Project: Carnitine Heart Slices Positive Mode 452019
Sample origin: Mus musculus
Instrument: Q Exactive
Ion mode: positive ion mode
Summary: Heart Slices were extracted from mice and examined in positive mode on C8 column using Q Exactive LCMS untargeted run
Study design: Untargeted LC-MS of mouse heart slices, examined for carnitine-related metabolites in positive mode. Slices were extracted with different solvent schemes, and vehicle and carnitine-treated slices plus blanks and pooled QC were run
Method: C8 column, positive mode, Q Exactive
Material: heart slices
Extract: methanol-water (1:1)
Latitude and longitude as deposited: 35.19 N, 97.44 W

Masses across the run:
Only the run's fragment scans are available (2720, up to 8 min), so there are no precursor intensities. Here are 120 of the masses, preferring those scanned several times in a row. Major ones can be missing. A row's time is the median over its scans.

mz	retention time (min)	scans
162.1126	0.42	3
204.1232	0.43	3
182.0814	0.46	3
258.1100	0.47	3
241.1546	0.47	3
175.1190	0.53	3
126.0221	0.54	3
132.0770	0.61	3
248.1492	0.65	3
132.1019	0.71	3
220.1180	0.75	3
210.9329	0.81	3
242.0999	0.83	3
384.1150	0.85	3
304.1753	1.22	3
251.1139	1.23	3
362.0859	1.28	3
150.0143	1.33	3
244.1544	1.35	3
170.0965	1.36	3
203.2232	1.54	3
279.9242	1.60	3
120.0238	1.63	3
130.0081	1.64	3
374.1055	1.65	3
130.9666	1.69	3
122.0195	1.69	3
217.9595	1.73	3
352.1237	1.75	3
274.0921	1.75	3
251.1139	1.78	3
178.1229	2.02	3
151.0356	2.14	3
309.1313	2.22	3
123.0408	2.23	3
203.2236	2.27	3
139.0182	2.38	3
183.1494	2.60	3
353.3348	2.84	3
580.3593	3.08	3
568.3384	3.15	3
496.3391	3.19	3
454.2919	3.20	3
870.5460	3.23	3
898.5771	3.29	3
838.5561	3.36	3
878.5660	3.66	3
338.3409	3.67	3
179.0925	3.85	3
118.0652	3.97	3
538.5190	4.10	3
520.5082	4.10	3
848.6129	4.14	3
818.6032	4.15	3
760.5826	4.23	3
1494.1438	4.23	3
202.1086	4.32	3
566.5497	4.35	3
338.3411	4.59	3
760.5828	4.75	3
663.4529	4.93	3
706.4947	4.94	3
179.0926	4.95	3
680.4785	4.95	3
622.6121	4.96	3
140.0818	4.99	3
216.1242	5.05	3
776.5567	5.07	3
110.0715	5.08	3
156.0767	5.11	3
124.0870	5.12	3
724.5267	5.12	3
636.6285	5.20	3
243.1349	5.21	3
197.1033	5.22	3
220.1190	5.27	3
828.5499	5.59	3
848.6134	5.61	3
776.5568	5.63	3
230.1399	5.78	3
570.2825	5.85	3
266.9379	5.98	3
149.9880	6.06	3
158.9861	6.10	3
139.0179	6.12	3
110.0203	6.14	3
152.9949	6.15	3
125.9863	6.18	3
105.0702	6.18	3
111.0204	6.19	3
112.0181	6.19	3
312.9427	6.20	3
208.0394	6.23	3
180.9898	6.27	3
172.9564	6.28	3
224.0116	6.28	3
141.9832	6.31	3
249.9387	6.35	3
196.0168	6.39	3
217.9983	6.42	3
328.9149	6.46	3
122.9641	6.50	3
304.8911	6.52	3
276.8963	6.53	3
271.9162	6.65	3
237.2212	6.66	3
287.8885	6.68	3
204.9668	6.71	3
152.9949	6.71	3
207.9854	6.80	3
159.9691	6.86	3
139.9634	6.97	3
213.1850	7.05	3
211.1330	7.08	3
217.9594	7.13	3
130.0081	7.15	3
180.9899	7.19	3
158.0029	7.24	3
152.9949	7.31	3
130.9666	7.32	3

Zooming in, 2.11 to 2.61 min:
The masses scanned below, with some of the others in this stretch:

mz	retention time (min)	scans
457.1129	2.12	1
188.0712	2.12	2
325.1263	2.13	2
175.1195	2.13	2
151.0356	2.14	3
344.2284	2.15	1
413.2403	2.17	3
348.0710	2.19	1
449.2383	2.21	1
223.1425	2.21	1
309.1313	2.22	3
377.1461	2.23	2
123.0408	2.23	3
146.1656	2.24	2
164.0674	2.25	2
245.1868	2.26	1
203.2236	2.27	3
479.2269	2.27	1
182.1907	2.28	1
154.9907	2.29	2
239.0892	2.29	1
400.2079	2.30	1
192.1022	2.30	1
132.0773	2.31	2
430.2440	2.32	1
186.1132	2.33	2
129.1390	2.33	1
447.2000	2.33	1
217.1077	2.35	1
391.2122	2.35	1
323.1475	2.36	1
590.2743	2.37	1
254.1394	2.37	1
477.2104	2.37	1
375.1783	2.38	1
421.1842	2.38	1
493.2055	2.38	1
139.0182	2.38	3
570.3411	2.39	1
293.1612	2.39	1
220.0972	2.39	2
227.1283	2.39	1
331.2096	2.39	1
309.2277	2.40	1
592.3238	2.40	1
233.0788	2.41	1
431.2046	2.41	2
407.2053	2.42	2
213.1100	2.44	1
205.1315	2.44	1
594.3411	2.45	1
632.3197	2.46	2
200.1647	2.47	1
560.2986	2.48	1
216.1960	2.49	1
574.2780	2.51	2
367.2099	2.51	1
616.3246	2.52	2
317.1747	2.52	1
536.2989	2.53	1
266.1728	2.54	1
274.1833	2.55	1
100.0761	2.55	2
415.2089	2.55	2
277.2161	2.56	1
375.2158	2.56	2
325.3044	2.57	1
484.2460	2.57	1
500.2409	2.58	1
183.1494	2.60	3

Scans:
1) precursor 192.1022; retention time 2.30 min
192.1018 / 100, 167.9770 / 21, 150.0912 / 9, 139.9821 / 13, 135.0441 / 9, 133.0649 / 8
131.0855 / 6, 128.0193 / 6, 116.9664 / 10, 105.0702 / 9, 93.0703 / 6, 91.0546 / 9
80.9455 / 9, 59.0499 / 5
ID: Ion formula probably C11H14NO2+. The call may need more than this one scan. (p = 0.61).
Annotated peaks: 59.0499: C3H7O+ | 91.0546: C7H7+ | 93.0703: C7H9+ (C4H5NO2 lost) | 105.0702: C8H9+ (C3H5NO2 lost) | 131.0855: C10H11+ (CH3NO2 lost) | 133.0649: C9H9O+ (C2H5NO lost) | 135.0441: C8H7O2+ (C3H7N lost) | 150.0912: C9H12NO+ (C2H2O lost) | 192.1018: precursor

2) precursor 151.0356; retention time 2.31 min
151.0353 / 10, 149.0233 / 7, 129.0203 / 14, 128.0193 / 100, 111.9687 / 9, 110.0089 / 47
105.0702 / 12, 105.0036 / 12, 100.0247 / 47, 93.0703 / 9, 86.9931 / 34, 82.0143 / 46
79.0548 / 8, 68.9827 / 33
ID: Probably not a sample metabolite as such: magnesium adduct ion, MgC5H7N2O2+. (p = 0.79)

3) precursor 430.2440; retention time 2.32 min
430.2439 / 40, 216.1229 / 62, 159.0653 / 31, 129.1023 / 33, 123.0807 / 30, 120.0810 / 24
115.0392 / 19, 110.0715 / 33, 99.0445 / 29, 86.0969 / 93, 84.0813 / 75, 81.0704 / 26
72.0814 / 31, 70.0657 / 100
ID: Low-mass fragments fit 129.1023 C6H13N2O+, 123.0807 C8H11O+, 120.0810 C8H10N+, 115.0392 C5H7O3+, 110.0715 C5H8N3+, 99.0445 C5H7O2+, 86.0969 C5H12N+, 84.0813 C5H10N+, 81.0704 C6H9+, 72.0814 C4H10N+, 70.0657 C4H8N+. Formula candidates: C22H32N5O4+ 0.23; C21H36NO8+ 0.14.

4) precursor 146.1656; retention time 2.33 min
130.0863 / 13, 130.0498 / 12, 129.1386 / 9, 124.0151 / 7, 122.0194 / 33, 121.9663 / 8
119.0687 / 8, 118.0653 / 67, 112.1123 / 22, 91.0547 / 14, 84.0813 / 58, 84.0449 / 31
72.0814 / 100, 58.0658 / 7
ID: [M+H]+ of C7H19N3, probably spermidine, NCCCCNCCCN. Some main peaks are unassigned, so the spectrum may be mixed.

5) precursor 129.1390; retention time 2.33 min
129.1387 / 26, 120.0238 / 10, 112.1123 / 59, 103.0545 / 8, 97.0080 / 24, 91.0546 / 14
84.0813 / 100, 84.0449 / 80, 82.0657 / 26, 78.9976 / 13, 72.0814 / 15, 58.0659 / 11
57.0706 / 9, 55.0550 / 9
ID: C7H17N2+; most likely C7H16N2 as [M+H]+. No structure assigned. (p = 0.80).
Annotated peaks: 55.0550: C4H7+ (C3H10N2 lost) | 57.0706: C4H9+ (C3H8N2 lost) | 58.0659: C3H8N+ (C4H9N lost) | 72.0814: C4H10N+ (C3H7N lost) | 84.0813: C5H10N+ (C2H7N lost) | 112.1123: C7H14N+ (NH3 lost) | 129.1387: precursor

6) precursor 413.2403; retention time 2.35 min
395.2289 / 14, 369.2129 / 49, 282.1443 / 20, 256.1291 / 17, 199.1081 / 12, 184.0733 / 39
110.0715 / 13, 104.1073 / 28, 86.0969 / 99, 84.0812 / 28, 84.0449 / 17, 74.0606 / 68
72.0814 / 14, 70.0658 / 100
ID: Low-mass fragments fit 110.0715 C5H8N3+, 104.1073 C5H14NO+, 86.0969 C5H12N+, 84.0812 C5H10N+, 84.0449 C4H6NO+, 74.0606 C3H8NO+, 72.0814 C4H10N+, 70.0658 C4H8N+.

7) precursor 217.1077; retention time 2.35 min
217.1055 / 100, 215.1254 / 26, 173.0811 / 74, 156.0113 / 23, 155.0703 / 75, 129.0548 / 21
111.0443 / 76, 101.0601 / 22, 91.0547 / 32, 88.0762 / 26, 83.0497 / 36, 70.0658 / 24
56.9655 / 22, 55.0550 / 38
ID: Losses from the precursor: C6H10O5 to 55.0550. Low-mass fragments fit 129.0548 C6H9O3+, 111.0443 C6H7O2+, 101.0601 C5H9O2+, 88.0762 C4H10NO+, 83.0497 C5H7O+, 70.0658 C4H8N+, 55.0550 C4H7+.

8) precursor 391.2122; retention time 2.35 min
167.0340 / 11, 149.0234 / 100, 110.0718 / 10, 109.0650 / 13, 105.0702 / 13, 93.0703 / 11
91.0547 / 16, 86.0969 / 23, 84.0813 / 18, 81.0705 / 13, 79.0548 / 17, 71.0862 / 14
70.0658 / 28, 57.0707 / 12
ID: Low-mass fragments fit 110.0718 C5H8N3+, 109.0650 C7H9O+, 105.0702 C8H9+, 93.0703 C7H9+, 91.0547 C7H7+, 86.0969 C5H12N+, 84.0813 C5H10N+, 81.0705 C6H9+, 79.0548 C6H7+, 71.0862 C5H11+, 70.0658 C4H8N+, 57.0707 C4H9+.

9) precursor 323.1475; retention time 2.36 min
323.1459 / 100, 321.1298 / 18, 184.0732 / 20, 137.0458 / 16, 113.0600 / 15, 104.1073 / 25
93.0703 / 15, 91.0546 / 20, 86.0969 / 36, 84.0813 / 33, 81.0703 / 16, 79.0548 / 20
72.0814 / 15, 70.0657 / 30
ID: Low-mass fragments fit 113.0600 C6H9O2+, 104.1073 C5H14NO+, 93.0703 C7H9+, 91.0546 C7H7+, 86.0969 C5H12N+, 84.0813 C5H10N+, 81.0703 C6H9+, 79.0548 C6H7+, 72.0814 C4H10N+, 70.0657 C4H8N+.

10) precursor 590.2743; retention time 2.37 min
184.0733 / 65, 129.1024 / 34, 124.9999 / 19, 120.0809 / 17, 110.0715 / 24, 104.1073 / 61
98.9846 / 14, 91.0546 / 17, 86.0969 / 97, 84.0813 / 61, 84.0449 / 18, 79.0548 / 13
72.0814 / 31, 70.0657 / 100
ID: Low-mass fragments fit 129.1024 C6H13N2O+, 120.0809 C8H10N+, 110.0715 C5H8N3+, 104.1073 C5H14NO+, 91.0546 C7H7+, 86.0969 C5H12N+, 84.0813 C5H10N+, 84.0449 C4H6NO+, 79.0548 C6H7+, 72.0814 C4H10N+, 70.0657 C4H8N+.

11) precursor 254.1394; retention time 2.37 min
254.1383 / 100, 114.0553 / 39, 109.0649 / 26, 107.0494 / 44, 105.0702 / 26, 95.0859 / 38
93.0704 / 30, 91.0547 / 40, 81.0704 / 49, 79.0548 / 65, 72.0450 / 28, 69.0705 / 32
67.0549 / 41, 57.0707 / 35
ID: Low-mass fragments fit 114.0553 C5H8NO2+, 109.0649 C7H9O+, 107.0494 C7H7O+, 105.0702 C8H9+, 95.0859 C7H11+, 93.0704 C7H9+, 91.0547 C7H7+, 81.0704 C6H9+, 79.0548 C6H7+, 72.0450 C3H6NO+, 69.0705 C5H9+, 67.0549 C5H7+, 57.0707 C4H9+.

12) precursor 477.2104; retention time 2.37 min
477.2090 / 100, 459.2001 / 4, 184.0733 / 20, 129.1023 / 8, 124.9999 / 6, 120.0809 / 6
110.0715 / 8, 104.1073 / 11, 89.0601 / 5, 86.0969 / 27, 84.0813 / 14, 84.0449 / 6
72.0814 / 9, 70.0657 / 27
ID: Low-mass fragments fit 120.0809 C8H10N+, 110.0715 C5H8N3+, 104.1073 C5H14NO+, 89.0601 C4H9O2+, 86.0969 C5H12N+, 84.0813 C5H10N+, 84.0449 C4H6NO+, 72.0814 C4H10N+, 70.0657 C4H8N+.

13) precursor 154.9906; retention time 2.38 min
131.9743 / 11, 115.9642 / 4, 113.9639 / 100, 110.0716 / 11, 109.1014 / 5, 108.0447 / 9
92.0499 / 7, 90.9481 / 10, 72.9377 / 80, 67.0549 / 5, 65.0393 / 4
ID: Likely inorganic or metal-containing ion. (p = 0.80)

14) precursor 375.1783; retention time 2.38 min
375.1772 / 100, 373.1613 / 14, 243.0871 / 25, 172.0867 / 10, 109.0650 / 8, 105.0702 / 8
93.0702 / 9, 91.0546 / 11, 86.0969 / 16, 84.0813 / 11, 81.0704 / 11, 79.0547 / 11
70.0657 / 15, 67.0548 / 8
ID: Low-mass fragments fit 172.0867 C10H10N3+, 109.0650 C7H9O+, 105.0702 C8H9+, 93.0702 C7H9+, 91.0546 C7H7+, 86.0969 C5H12N+, 84.0813 C5H10N+, 81.0704 C6H9+, 79.0547 C6H7+, 70.0657 C4H8N+, 67.0548 C5H7+.

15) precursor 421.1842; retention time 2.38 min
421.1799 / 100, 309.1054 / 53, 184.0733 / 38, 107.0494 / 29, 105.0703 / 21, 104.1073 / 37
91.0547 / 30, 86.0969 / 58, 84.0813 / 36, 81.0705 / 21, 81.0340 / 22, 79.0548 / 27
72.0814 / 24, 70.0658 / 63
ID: Low-mass fragments fit 107.0494 C7H7O+, 105.0703 C8H9+, 104.1073 C5H14NO+, 91.0547 C7H7+, 86.0969 C5H12N+, 84.0813 C5H10N+, 81.0705 C6H9+, 81.0340 C5H5O+, 79.0548 C6H7+, 72.0814 C4H10N+, 70.0658 C4H8N+.

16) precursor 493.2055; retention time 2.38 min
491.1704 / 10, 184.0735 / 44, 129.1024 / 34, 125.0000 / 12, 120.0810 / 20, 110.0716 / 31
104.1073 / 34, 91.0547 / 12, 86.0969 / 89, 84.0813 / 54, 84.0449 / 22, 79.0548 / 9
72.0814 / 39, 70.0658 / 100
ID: Low-mass fragments fit 129.1024 C6H13N2O+, 120.0810 C8H10N+, 110.0716 C5H8N3+, 104.1073 C5H14NO+, 91.0547 C7H7+, 86.0969 C5H12N+, 84.0813 C5H10N+, 84.0449 C4H6NO+, 79.0548 C6H7+, 72.0814 C4H10N+, 70.0658 C4H8N+.

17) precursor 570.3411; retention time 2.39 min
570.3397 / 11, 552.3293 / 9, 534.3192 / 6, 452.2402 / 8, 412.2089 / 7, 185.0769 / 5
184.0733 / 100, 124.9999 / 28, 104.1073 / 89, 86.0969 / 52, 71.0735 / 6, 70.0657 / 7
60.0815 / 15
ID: A weak lead: LPC 18:1;O3, C26H52NO10P, [M+H]+. A better scan would help confirm this. (p = 0.86).
Annotated peaks: 60.0815: C3H10N+ | 70.0657: C4H8N+ | 86.0969: C5H12N+ | 104.1073: C5H14NO+ | 124.9999: C2H6O4P+ | 184.0733: C5H15NO4P+ | 412.2089: C17H35NO8P+ | 452.2402: C20H39NO8P+ | 534.3192: C26H49NO8P+ (2 H2O lost) | 552.3293: C26H51NO9P+ (H2O lost) | 570.3397: precursor

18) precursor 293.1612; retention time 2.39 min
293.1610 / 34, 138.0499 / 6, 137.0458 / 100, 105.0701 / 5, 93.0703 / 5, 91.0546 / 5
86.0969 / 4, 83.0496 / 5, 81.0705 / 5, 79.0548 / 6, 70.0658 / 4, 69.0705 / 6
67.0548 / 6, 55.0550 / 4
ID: Low-mass fragments fit 91.0546 C7H7+, 79.0548 C6H7+, 69.0705 C5H9+, 67.0548 C5H7+.

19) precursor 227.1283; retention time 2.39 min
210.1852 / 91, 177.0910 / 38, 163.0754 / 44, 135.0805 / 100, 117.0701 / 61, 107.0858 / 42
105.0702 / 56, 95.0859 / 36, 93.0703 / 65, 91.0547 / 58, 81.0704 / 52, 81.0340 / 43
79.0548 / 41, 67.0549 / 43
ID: Losses from the precursor: C5H8O4 to 95.0859, C6H10O4 to 81.0704. Low-mass fragments fit 107.0858 C8H11+, 105.0702 C8H9+, 95.0859 C7H11+, 93.0703 C7H9+, 91.0547 C7H7+, 81.0704 C6H9+, 81.0340 C5H5O+, 79.0548 C6H7+, 67.0549 C5H7+.

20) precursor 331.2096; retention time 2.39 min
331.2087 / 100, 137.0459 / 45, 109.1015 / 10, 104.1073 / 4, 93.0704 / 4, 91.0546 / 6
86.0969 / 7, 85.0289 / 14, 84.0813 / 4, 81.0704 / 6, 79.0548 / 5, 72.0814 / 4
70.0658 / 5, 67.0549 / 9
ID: Low-mass fragments fit 109.1015 C8H13+, 104.1073 C5H14NO+, 93.0704 C7H9+, 91.0546 C7H7+, 86.0969 C5H12N+, 85.0289 C4H5O2+, 84.0813 C5H10N+, 81.0704 C6H9+, 79.0548 C6H7+, 72.0814 C4H10N+, 70.0658 C4H8N+, 67.0549 C5H7+.

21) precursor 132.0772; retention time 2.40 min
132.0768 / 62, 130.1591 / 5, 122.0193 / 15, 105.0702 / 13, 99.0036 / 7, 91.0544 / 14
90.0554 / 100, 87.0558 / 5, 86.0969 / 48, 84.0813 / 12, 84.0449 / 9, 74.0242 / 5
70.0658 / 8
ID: [M+H]+ of C4H9N3O2, probably Creatine, CN(CC(=O)O)C(=N)N.

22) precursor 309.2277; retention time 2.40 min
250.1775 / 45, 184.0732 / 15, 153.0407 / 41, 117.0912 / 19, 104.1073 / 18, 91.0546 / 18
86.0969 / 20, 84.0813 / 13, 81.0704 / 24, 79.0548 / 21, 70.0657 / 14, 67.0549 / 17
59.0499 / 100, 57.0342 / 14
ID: Low-mass fragments fit 117.0912 C6H13O2+, 104.1073 C5H14NO+, 91.0546 C7H7+, 86.0969 C5H12N+, 84.0813 C5H10N+, 81.0704 C6H9+, 79.0548 C6H7+, 70.0657 C4H8N+, 67.0549 C5H7+, 59.0499 C3H7O+, 57.0342 C3H5O+.

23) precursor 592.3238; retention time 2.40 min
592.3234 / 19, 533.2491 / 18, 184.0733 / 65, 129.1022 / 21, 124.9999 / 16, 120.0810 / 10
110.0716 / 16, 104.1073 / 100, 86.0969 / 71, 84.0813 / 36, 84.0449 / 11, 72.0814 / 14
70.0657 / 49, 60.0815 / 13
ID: Appears at about the same time as scan 17, and the two masses fit one molecule, C26H52NO10P, as [M+H]+ there and [M+Na]+ here. Without that clue: [M+H]+ of C28H50NO10P; a weak lead is 2-(prostaglandin H2)-glycero-3-phosphocholine, CCCCCC(O)C=CC1C2CC(OO2)C1CC=CCCCC(=O)OC(CO)COP(=O)([O-])OCC[N+](C)(C)C or something close to it. (p = 0.51). Class: Fatty Acyls.
Annotated peaks: 60.0815: C3H10N+ | 70.0657: C4H8N+ | 72.0814: C4H10N+ | 84.0449: C4H6NO+ | 84.0813: C5H10N+ | 86.0969: C5H12N+ | 104.1073: C5H14NO+ | 120.0810: C8H10N+ | 124.9999: C2H6O4P+ | 184.0733: C5H15NO4P+ | 592.3234: precursor
Possible structures for C28H50NO10P [M+H]+ (probability): 2-(prostaglandin H2)-glycero-3-phosphocholine, CCCCCC(O)C=CC1C2CC(OO2)C1CC=CCCCC(=O)OC(CO)COP(=O)([O-])OCC[N+](C)(C)C 16% | 2-(prostaglandin E2)-glycero-3-phosphocholine, CCCCCC(O)C=CC1C(O)CC(=O)C1CC=CCCCC(=O)OC(CO)COP(=O)([O-])OCC[N+](C)(C)C 12% | other 72%

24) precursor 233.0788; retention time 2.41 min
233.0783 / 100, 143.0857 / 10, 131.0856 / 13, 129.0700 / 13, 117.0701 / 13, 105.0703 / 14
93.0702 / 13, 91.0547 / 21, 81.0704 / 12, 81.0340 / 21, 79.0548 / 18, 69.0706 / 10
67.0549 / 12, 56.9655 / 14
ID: Low-mass fragments fit 131.0856 C10H11+, 117.0701 C9H9+, 105.0703 C8H9+, 93.0702 C7H9+, 91.0547 C7H7+, 81.0704 C6H9+, 81.0340 C5H5O+, 79.0548 C6H7+, 69.0706 C5H9+, 67.0549 C5H7+.

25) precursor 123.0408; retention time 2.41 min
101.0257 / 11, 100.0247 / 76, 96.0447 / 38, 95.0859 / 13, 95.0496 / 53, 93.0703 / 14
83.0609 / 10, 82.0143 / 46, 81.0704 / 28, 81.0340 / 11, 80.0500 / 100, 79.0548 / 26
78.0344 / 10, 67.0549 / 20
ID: Probably not a sample metabolite as such: magnesium adduct ion, MgC4H7N2O+. (p = 0.75)

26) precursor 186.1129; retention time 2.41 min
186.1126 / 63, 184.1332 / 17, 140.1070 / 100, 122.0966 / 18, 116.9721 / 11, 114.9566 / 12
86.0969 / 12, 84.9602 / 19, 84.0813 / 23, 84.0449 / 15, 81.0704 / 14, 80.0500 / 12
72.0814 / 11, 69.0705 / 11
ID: C9H16NO3+; most likely C9H15NO3 as [M+H]+. No structure assigned. A better scan would help confirm this. (p = 0.73).
Annotated peaks: 69.0705: C5H9+ | 72.0814: C4H10N+ | 80.0500: C5H6N+ | 81.0704: C6H9+ | 84.0449: C4H6NO+ | 84.0813: C5H10N+ | 86.0969: C5H12N+ | 122.0966: C8H12N+ (CH2O2 + H2O lost) | 140.1070: C8H14NO+ (CH2O2 lost) | 186.1126: precursor

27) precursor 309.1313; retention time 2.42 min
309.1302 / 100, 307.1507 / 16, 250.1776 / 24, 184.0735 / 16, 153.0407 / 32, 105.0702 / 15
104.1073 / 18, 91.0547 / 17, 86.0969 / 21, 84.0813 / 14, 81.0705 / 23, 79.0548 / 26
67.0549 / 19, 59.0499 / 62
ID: Low-mass fragments fit 105.0702 C8H9+, 104.1073 C5H14NO+, 91.0547 C7H7+, 86.0969 C5H12N+, 84.0813 C5H10N+, 81.0705 C6H9+, 79.0548 C6H7+, 67.0549 C5H7+, 59.0499 C3H7O+.

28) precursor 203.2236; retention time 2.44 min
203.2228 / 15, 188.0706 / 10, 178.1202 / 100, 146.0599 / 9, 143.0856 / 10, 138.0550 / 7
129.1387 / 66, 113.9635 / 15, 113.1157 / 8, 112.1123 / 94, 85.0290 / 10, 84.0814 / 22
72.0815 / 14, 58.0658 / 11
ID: Ion formula probably C10H27N4+. A better scan would help confirm this. Some main peaks are unassigned, so the spectrum may be mixed.

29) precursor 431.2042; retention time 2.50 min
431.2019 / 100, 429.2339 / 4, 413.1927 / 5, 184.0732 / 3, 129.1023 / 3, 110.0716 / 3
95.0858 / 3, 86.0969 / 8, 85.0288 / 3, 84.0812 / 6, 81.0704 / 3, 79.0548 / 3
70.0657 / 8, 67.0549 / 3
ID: Low-mass fragments fit 110.0716 C5H8N3+, 95.0858 C7H11+, 86.0969 C5H12N+, 85.0288 C4H5O2+, 84.0812 C5H10N+, 81.0704 C6H9+, 79.0548 C6H7+, 70.0657 C4H8N+, 67.0549 C5H7+.

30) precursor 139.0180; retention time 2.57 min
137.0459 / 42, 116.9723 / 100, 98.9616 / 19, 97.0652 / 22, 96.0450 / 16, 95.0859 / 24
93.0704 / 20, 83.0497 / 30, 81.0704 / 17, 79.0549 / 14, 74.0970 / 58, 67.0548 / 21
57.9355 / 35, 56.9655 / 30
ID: No confident match or formula.

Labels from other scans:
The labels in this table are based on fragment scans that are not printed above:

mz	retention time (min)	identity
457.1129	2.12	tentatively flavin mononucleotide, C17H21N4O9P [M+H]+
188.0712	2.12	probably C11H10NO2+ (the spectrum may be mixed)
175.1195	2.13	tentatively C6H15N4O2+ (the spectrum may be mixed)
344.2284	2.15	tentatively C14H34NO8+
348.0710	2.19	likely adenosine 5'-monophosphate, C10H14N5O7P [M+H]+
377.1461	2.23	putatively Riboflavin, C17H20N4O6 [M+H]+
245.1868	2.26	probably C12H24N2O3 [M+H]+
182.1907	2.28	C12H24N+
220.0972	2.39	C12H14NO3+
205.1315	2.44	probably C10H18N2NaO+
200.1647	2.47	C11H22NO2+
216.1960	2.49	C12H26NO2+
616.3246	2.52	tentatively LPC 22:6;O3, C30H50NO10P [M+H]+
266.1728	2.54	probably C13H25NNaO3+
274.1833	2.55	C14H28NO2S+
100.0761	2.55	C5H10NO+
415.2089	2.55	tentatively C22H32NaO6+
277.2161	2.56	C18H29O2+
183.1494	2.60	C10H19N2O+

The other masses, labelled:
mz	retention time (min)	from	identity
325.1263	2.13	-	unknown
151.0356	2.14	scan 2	probably a magnesium adduct ion
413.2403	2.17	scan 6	unknown
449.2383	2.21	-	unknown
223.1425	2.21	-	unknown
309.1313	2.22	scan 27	unknown
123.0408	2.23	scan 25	probably a magnesium adduct ion
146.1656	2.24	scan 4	likely spermidine, C7H19N3 [M+H]+ (the spectrum may be mixed)
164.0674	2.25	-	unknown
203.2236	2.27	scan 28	tentatively C10H27N4+ (the spectrum may be mixed)
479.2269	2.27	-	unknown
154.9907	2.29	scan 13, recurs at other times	probably an inorganic or metal-containing ion (perhaps background, or a peak's tail)
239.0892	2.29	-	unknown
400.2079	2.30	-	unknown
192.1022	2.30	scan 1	tentatively C11H14NO2+
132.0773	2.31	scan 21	likely Creatine, C4H9N3O2 [M+H]+
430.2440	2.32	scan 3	unknown
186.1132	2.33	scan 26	probably C9H15NO3 [M+H]+
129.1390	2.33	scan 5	probably C7H16N2 [M+H]+
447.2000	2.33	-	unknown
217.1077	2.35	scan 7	unknown
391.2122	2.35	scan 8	unknown
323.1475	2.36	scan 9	unknown
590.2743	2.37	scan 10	unknown
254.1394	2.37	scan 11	unknown
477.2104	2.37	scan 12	unknown
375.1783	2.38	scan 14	unknown
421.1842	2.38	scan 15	unknown
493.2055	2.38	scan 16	unknown
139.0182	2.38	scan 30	unknown
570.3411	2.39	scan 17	tentatively LPC 18:1;O3, C26H52NO10P [M+H]+
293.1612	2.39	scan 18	unknown
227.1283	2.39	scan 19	unknown
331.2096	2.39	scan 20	unknown
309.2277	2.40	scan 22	unknown
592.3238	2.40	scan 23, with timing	tentatively 2-(prostaglandin H2)-glycero-3-phosphocholine or an isomer, C28H50NO10P [M+H]+, though it may just be [M+Na]+ of the molecule that gives 570.3411 (tentatively LPC 18:1;O3)
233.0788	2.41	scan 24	unknown
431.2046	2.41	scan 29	unknown
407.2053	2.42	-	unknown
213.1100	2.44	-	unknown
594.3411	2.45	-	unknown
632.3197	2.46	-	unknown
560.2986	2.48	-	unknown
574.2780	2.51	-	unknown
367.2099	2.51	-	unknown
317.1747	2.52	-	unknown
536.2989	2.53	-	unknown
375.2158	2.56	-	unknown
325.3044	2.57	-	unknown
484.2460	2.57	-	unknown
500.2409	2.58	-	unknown